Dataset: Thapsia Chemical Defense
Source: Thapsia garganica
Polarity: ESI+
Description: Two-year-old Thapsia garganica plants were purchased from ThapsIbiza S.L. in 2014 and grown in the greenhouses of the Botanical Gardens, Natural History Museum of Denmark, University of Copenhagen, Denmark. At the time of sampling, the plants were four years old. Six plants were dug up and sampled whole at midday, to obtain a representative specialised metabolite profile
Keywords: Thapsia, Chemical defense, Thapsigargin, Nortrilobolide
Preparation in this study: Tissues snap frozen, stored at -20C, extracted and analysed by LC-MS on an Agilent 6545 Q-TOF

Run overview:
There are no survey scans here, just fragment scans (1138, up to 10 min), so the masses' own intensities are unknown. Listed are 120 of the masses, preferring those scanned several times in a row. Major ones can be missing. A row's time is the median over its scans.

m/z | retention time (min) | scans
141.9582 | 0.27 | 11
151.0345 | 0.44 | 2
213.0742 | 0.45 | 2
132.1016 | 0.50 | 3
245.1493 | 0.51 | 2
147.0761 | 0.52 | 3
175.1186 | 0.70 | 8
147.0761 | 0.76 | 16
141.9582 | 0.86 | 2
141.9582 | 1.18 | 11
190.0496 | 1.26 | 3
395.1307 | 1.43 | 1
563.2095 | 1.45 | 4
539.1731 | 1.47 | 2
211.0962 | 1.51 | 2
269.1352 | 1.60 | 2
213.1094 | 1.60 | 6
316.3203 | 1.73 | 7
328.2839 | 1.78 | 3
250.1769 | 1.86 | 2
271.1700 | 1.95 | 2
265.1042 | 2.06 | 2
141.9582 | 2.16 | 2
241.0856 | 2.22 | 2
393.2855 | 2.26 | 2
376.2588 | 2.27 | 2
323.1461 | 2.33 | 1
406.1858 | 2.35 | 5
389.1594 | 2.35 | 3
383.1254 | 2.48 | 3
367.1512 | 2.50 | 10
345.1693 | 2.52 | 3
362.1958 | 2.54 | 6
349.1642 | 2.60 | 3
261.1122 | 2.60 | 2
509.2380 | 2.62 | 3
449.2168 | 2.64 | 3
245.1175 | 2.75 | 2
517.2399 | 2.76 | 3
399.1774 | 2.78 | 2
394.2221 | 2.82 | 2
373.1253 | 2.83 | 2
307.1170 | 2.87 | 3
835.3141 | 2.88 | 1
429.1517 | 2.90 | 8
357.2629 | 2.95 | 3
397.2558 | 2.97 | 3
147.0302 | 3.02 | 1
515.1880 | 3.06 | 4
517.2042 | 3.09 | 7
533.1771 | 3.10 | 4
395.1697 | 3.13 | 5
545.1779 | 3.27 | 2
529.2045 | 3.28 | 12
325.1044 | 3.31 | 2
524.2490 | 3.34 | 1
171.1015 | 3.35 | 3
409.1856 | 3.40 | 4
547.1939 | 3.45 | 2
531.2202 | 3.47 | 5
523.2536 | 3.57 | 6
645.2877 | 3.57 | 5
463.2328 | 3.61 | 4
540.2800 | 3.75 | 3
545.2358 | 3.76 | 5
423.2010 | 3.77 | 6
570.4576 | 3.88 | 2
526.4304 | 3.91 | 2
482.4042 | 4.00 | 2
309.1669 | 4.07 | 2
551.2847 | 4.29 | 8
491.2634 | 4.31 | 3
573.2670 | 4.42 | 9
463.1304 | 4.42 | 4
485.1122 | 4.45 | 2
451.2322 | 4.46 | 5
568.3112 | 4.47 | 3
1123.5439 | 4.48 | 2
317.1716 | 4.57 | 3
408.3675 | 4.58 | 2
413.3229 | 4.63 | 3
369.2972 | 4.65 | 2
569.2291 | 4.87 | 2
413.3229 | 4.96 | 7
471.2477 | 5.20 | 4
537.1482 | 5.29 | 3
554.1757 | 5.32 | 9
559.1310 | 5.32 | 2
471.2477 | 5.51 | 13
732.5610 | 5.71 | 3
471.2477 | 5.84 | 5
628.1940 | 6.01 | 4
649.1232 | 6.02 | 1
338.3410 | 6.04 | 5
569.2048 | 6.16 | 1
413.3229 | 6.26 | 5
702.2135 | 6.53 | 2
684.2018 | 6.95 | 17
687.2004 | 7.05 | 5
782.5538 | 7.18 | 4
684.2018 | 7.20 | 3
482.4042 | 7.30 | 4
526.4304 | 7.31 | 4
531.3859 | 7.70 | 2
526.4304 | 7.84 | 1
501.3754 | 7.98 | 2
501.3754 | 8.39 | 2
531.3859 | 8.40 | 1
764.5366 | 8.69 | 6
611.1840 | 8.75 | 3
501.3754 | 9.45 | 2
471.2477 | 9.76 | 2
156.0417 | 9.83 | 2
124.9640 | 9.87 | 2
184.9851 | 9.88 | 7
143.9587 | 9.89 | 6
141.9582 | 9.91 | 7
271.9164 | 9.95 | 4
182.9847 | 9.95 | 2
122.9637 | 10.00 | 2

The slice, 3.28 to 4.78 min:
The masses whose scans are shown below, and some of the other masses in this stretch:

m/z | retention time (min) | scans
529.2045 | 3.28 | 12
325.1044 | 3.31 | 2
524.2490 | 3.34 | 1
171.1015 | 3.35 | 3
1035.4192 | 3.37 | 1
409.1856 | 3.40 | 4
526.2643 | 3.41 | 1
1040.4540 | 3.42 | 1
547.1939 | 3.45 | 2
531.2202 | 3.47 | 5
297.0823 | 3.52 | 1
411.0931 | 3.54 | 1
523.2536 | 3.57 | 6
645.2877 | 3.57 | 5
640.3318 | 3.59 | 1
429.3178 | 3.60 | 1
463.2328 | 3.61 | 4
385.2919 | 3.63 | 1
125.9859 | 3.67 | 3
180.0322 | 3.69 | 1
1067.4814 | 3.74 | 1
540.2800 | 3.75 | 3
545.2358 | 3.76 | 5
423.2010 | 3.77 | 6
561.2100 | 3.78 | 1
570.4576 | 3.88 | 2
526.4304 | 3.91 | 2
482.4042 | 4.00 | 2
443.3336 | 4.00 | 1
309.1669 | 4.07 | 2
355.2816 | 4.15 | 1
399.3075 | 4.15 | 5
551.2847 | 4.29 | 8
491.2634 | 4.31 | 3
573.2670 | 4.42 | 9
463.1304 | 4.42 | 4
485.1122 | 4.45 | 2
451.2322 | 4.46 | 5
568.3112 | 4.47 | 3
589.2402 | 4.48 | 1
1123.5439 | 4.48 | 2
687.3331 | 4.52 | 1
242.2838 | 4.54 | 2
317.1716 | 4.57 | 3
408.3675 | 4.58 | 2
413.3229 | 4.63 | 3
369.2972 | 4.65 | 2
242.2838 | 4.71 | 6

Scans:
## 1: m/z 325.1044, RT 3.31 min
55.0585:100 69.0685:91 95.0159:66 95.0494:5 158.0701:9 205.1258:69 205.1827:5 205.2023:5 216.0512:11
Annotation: Ion formula probably C17H18NaO5+. A better scan would help confirm this. Some main peaks are unassigned, so the spectrum may be mixed.

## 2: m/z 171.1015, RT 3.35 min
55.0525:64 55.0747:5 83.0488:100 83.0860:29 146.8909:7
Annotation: Ion formula C9H15O3+; adduct and structure open.
Peak assignments:
m/z 83.0488 C5H7O+ loss of C4H8O2
m/z 83.0860 C6H11+ loss of C3H4O3
Candidates for C9H14O3 [M+H]+, with the chance of each:
4-hydroxybut-2-enyl 3-methylbut-2-enoate, CC(C)=CC(=O)OCC=CCO: 0.13
4-hydroxybut-2-enyl 2-methylbut-2-enoate, CC=C(C)C(=O)OCC=CCO: 0.12
3-oxobutyl 2-methylbut-2-enoate, CC=C(C)C(=O)OCCC(C)=O: 0.09
3-oxobutyl 3-methylbut-2-enoate, CC(=O)CCOC(=O)C=C(C)C: 0.05
something else: 0.61

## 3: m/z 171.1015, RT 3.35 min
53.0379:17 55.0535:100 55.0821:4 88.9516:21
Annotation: C9H15O3+; most likely C9H14O3 as [M+H]+. No structure assigned.
Peak assignments:
m/z 53.0379 C4H5+
m/z 55.0535 C4H7+
Candidates for C9H16O4 [M+H-H2O]+, with the chance of each:
Azelaic acid, O=C(O)CCCCCCCC(=O)O: 0.14
something else: 0.86

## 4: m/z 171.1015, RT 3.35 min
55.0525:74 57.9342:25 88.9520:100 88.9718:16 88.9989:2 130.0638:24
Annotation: Ion formula C9H15O3+; adduct and structure open. A better scan would help confirm this. Some main peaks are unassigned, so the spectrum may be mixed.

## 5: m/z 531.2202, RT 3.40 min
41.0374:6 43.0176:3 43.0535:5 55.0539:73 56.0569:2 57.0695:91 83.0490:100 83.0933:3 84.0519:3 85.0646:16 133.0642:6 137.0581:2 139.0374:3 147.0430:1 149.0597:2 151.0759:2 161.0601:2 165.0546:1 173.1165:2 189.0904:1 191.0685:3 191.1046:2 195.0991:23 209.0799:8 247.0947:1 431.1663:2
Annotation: Tentatively CC=C(C)C(=O)OC(c1cc(OC)c2c(c1)OCO2)C(C)OC(=O)C(C)(O)C(C)OC(=O)CC(C)C or a related isomer (C26H36O10, [M+Na]+).
Peak assignments:
m/z 41.0374 C3H5+
m/z 43.0535 C3H7+
m/z 55.0539 C4H7+
m/z 57.0695 C4H9+
m/z 83.0490 C5H7O+
m/z 85.0646 C5H9O+
m/z 133.0642 C9H9O+
m/z 195.0991 C9H16NaO3+
m/z 209.0799 C11H13O4+
Candidates for C26H36O10 [M+Na]+, with the chance of each:
CC=C(C)C(=O)OC(c1cc(OC)c2c(c1)OCO2)C(C)OC(=O)C(C)(O)C(C)OC(=O)CC(C)C: 0.34
CC=C(C)C(=O)OC(c1cc(OC)c2c(c1)OCO2)C(C)OC(=O)C(C)(O)C(C)OC(=O)C(C)CC: 0.15
COc1cc(C(OC(=O)C=C(C)C)C(C)OC(=O)C(C)(O)C(C)OC(=O)CC(C)C)cc2c1OCO2: 0.05
something else: 0.46

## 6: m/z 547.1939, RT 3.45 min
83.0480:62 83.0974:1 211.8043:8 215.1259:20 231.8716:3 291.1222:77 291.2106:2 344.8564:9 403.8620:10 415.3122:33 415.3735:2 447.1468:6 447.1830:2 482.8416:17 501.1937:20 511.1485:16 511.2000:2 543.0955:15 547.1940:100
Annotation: Appears at about the same time as scan 5, and the two masses fit one molecule, C26H36O10, as [M+Na]+ there and [M+K]+ here. Tentatively CC=C(C)C(=O)OC(c1cc(OC)c2c(c1)OCO2)C(C)OC(=O)C(C)(O)C(C)OC(=O)CC(C)C or a related isomer (C26H36O10, [M+K]+). Another ion of the same compound would help confirm this.
Peak assignments:
m/z 83.0480 C5H7O+
m/z 215.1259 C11H19O4+
m/z 291.1222 C16H19O5+
m/z 547.1940 precursor

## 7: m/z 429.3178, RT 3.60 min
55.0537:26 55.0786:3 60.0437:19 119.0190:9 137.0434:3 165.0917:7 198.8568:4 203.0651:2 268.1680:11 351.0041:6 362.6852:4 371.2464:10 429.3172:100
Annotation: Low-mass fragments fit 165.0917 C10H13O2+, 60.0437 C2H6NO+, 55.0537 C4H7+.

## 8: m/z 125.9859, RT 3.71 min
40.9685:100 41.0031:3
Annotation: Reads as inorganic or metal-containing ion. A better scan would help confirm this.

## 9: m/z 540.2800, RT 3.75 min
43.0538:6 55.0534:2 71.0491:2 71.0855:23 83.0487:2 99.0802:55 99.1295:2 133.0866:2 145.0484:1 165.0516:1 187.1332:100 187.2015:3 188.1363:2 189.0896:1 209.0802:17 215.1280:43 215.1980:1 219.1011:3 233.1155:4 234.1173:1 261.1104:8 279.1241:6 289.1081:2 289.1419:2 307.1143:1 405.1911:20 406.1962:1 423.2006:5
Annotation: C27H42NO10+; most likely C27H38O10 as [M+NH4]+. No structure assigned. Class: Benzodioxoles.
Peak assignments:
m/z 43.0538 C3H7+
m/z 71.0855 C5H11+
m/z 99.0802 C6H11O+
m/z 187.1332 C10H19O3+
m/z 209.0802 C11H13O4+
m/z 215.1280 C11H19O4+
m/z 261.1104 C15H17O4+
m/z 405.1911 C22H29O7+
m/z 423.2006 C22H31O8+
Candidates for C27H38O10 [M+NH4]+, with the chance of each:
Neohelmanthicin C, CC=C(C)C(=O)OC(c1cc(OC)c2c(c1)OCO2)C(C)OC(=O)C(C)(O)C(C)OC(=O)CCCCC: 0.48
something else: 0.52

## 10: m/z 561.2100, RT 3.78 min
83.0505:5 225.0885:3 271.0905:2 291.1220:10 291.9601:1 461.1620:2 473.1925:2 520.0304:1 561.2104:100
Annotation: Elutes with scan 9, and together they fit one molecule, C27H38O10, as [M+NH4]+ there and [M+K]+ here. So this ion is probably C27H38KO10+.
Peak assignments:
m/z 225.0885 C10H18KO3+
m/z 291.1220 C16H19O5+
m/z 473.1925 C24H34KO7+ loss of C3H4O3
m/z 561.2104 precursor
Candidates for C27H38O10 [M+K]+, with the chance of each:
Neohelmanthicin C, CC=C(C)C(=O)OC(c1cc(OC)c2c(c1)OCO2)C(C)OC(=O)C(C)(O)C(C)OC(=O)CCCCC: 0.31
something else: 0.69

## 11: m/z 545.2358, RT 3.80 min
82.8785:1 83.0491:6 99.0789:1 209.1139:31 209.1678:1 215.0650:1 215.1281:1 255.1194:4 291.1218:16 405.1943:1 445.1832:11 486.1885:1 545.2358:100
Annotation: Appears at about the same time as scan 9, and the two masses fit one molecule, C27H38O10, as [M+NH4]+ there and [M+Na]+ here. Likely Neohelmanthicin C, CC=C(C)C(=O)OC(c1cc(OC)c2c(c1)OCO2)C(C)OC(=O)C(C)(O)C(C)OC(=O)CCCCC (C27H38O10, [M+Na]+).
Peak assignments:
m/z 83.0491 C5H7O+
m/z 209.1139 C10H18NaO3+
m/z 255.1194 C11H20NaO5+
m/z 291.1218 C16H19O5+
m/z 545.2358 precursor
Candidates for C27H38O10 [M+Na]+, with the chance of each:
Neohelmanthicin C, CC=C(C)C(=O)OC(c1cc(OC)c2c(c1)OCO2)C(C)OC(=O)C(C)(O)C(C)OC(=O)CCCCC: 0.72
something else: 0.28

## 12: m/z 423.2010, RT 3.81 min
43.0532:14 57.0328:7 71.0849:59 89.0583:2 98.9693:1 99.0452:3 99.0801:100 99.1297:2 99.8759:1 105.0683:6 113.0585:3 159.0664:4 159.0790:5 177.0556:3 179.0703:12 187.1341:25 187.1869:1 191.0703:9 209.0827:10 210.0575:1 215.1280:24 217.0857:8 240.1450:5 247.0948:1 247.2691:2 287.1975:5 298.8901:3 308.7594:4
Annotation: Ion formula probably C22H31O8+. A better scan would help confirm this.
Peak assignments:
m/z 43.0532 C3H7+
m/z 57.0328 C3H5O+
m/z 71.0849 C5H11+
m/z 99.0801 C6H11O+
m/z 159.0790 C11H11O+
m/z 179.0703 C10H11O3+
m/z 191.0703 C11H11O3+
m/z 215.1280 C11H19O4+
m/z 217.0857 C13H13O3+

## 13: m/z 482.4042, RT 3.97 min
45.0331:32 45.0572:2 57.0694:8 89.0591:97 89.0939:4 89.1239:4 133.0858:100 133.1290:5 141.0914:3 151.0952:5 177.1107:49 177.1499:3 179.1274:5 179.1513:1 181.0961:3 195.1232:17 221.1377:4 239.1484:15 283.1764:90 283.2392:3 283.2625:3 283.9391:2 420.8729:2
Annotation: C25H56NO7+; most likely C25H52O7 as [M+NH4]+. No structure assigned.
Peak assignments:
m/z 45.0331 C2H5O+
m/z 57.0694 C4H9+
m/z 151.0952 C6H15O4+
m/z 179.1274 C8H19O4+
m/z 195.1232 C8H19O5+
m/z 239.1484 C10H23O6+
m/z 283.1764 C12H27O7+
Candidates for C25H52O7 [M+NH4]+, with the chance of each:
CCCCCCCCCCCCCOCCOCCOCCOCCOCCOCCO: 0.15
CCCCCCCCCCCC(C)OCCOCCOCCOCCOCCOCCO (in silico): 0.08
something else: 0.77

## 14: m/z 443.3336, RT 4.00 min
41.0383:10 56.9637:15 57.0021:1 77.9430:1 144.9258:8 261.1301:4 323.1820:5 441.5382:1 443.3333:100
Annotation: Ion formula probably C23H48NaO6+. Another ion of the same compound would help confirm this.

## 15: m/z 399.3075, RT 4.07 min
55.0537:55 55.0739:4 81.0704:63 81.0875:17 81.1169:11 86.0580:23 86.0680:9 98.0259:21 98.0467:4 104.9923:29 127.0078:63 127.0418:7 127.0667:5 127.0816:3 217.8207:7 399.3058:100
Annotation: Ion formula C21H44NaO5+; adduct and structure open. Another ion of the same compound would help confirm this.

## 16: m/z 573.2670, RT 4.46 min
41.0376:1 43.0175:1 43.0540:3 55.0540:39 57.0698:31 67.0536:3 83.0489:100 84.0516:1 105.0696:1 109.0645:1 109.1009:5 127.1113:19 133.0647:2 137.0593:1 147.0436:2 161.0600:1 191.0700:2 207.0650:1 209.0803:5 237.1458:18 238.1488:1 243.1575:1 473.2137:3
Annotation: Likely Neohelmanthicin B, CC=C(C)C(=O)OC(c1cc(OC)c2c(c1)OCO2)C(C)OC(=O)C(C)(O)C(C)OC(=O)CCCCCCC (C29H42O10, [M+Na]+).
Peak assignments:
m/z 55.0540 C4H7+
m/z 57.0698 C4H9+
m/z 83.0489 C5H7O+
m/z 109.1009 C8H13+
m/z 127.1113 C8H15O+
m/z 209.0803 C11H13O4+
m/z 237.1458 C12H22NaO3+
Candidates for C29H42O10 [M+Na]+, with the chance of each:
Neohelmanthicin B, CC=C(C)C(=O)OC(c1cc(OC)c2c(c1)OCO2)C(C)OC(=O)C(C)(O)C(C)OC(=O)CCCCCCC: 0.77
something else: 0.23

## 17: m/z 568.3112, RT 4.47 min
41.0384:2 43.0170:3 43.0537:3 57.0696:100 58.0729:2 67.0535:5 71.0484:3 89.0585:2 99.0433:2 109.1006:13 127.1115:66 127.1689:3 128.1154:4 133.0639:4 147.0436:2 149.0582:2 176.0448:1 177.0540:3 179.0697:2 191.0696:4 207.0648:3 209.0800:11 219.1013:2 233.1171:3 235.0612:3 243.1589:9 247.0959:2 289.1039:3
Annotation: Appears at about the same time as scan 16, and together they fit one molecule, C29H42O10, as [M+Na]+ there and [M+NH4]+ here. So this ion is probably C29H46NO10+.
Peak assignments:
m/z 57.0696 C4H9+
m/z 67.0535 C5H7+
m/z 109.1006 C8H13+
m/z 127.1115 C8H15O+
m/z 191.0696 C11H11O3+
m/z 209.0800 C11H13O4+
m/z 243.1589 C13H23O4+
Candidates for C29H42O10 [M+NH4]+, with the chance of each:
Neohelmanthicin B, CC=C(C)C(=O)OC(c1cc(OC)c2c(c1)OCO2)C(C)OC(=O)C(C)(O)C(C)OC(=O)CCCCCCC: 0.35
something else: 0.65

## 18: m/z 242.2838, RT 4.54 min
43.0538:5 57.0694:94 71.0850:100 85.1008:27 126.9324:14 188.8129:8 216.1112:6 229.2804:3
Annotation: Ion formula C16H36N+; adduct and structure open.
Peak assignments:
m/z 43.0538 C3H7+
m/z 57.0694 C4H9+
m/z 71.0850 C5H11+
m/z 85.1008 C6H13+

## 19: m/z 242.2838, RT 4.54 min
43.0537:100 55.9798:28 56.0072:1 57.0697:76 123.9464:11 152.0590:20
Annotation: Ion formula C16H36N+; adduct and structure open.
Peak assignments:
m/z 43.0537 C3H7+
m/z 57.0697 C4H9+

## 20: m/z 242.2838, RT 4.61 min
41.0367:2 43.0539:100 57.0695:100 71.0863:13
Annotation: Ion formula C16H36N+; adduct and structure open. Class: Organonitrogen compounds.
Peak assignments:
m/z 43.0539 C3H7+
m/z 57.0695 C4H9+
m/z 71.0863 C5H11+

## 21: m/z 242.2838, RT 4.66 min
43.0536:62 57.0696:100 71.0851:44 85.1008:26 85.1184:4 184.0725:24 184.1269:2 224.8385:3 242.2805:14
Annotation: Ion formula C16H36N+; adduct and structure open.
Peak assignments:
m/z 43.0536 C3H7+
m/z 57.0696 C4H9+
m/z 71.0851 C5H11+
m/z 85.1008 C6H13+

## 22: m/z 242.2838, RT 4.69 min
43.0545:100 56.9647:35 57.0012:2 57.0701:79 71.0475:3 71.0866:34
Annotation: Ion formula C16H36N+; adduct and structure open. Class: Organonitrogen compounds.
Peak assignments:
m/z 43.0545 C3H7+
m/z 57.0701 C4H9+

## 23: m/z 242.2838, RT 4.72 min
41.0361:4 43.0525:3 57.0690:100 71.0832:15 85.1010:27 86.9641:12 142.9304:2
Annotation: Ion formula C16H36N+; adduct and structure open.
Peak assignments:
m/z 57.0690 C4H9+
m/z 85.1010 C6H13+

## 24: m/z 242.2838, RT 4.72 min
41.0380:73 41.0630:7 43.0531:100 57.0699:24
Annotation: Ion formula C16H36N+; adduct and structure open.
Peak assignments:
m/z 41.0380 C3H5+
m/z 43.0531 C3H7+
m/z 57.0699 C4H9+

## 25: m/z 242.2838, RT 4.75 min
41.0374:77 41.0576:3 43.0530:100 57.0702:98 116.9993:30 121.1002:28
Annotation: Ion formula C16H36N+; adduct and structure open.
Peak assignments:
m/z 41.0374 C3H5+
m/z 43.0530 C3H7+
m/z 57.0702 C4H9+

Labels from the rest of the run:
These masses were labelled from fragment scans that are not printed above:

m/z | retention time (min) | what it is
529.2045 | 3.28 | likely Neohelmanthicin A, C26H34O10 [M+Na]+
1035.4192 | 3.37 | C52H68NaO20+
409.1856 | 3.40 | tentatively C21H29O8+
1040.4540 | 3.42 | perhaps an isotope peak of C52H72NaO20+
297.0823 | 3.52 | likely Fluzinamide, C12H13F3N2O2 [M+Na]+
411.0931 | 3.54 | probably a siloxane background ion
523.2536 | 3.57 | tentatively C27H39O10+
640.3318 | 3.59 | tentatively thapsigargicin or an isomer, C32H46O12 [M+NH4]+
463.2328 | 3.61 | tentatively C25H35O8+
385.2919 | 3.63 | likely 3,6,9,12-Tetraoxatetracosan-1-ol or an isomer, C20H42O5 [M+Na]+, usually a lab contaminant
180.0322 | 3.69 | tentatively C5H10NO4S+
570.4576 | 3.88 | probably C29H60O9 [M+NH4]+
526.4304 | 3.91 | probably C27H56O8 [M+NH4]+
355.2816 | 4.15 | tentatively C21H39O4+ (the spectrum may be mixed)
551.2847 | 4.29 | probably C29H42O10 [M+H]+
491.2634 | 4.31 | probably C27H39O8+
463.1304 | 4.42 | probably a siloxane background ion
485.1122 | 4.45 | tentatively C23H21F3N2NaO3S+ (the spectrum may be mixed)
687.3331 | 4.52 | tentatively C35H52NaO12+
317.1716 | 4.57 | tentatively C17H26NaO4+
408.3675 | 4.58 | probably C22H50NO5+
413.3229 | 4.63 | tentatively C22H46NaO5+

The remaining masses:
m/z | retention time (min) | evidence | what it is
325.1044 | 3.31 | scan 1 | tentatively C17H18NaO5+ (the spectrum may be mixed)
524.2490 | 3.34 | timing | probably [M+NH4]+ of the molecule that gives 529.2045 (likely Neohelmanthicin A)
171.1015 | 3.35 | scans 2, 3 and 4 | probably C9H14O3 [M+H]+
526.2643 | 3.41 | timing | probably [M+NH4]+ of the molecule that gives 531.2202 (C26H36O10)
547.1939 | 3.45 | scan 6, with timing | probably [M+K]+ of the molecule that gives 531.2202 (C26H36O10)
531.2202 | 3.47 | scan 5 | tentatively CC=C(C)C(=O)OC(c1cc(OC)c2c(c1)OCO2)C(C)OC(=O)C(C)(O)C(C)OC(=O)CC(C)C or an isomer, C26H36O10 [M+Na]+
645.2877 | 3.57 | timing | probably [M+Na]+ of the molecule that gives 640.3318 (tentatively thapsigargicin or an isomer)
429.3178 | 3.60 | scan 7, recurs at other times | unlabelled (perhaps background, or a peak's tail)
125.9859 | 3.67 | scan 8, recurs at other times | probably an inorganic or metal-containing ion (perhaps background, or a peak's tail)
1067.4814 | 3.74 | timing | probably [2M+Na]+ of the molecule that gives 545.2358 (likely Neohelmanthicin C)
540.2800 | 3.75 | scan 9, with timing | probably [M+NH4]+ of the molecule that gives 545.2358 (likely Neohelmanthicin C)
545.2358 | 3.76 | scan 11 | likely Neohelmanthicin C, C27H38O10 [M+Na]+
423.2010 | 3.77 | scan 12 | tentatively C22H31O8+
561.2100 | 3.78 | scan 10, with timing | probably [M+K]+ of the molecule that gives 545.2358 (likely Neohelmanthicin C)
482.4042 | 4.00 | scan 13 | probably C25H52O7 [M+NH4]+
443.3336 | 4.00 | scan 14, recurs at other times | tentatively C23H48NaO6+ (perhaps background, or a peak's tail)
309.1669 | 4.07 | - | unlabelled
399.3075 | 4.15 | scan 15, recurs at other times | probably C21H44NaO5+ (perhaps background, or a peak's tail)
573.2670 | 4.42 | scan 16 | likely Neohelmanthicin B, C29H42O10 [M+Na]+
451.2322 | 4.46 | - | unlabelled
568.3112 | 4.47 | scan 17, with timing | probably [M+NH4]+ of the molecule that gives 573.2670 (likely Neohelmanthicin B)
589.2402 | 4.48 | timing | probably [M+K]+ of the molecule that gives 573.2670 (likely Neohelmanthicin B)
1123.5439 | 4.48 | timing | probably [2M+Na]+ of the molecule that gives 573.2670 (likely Neohelmanthicin B)
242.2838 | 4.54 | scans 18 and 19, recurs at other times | C16H36N+ (perhaps background, or a peak's tail)
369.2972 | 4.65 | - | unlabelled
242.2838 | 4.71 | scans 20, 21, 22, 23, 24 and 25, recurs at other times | C16H36N+ (perhaps background, or a peak's tail)

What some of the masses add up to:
- At 3.28 min, 2 masses probably come from one molecule, likely Neohelmanthicin A (C26H34O10): 529.2045 [M+Na]+ and 524.2490 [M+NH4]+.
- At 3.47 min, 3 masses probably come from one molecule, tentatively CC=C(C)C(=O)OC(c1cc(OC)c2c(c1)OCO2)C(C)OC(=O)C(C)(O)C(C)OC(=O)CC(C)C or an isomer (C26H36O10): 531.2202 [M+Na]+, 526.2643 [M+NH4]+ and 547.1939 [M+K]+.
- At 3.59 min, 2 masses probably come from one molecule, tentatively thapsigargicin or an isomer (C32H46O12): 640.3318 [M+NH4]+ and 645.2877 [M+Na]+.
- At 3.76 min, 4 masses probably come from one molecule, likely Neohelmanthicin C (C27H38O10): 545.2358 [M+Na]+, 540.2800 [M+NH4]+, 561.2100 [M+K]+ and 1067.4814 [2M+Na]+.
- At 4.42 min, 4 masses probably come from one molecule, likely Neohelmanthicin B (C29H42O10): 573.2670 [M+Na]+, 568.3112 [M+NH4]+, 589.2402 [M+K]+ and 1123.5439 [2M+Na]+.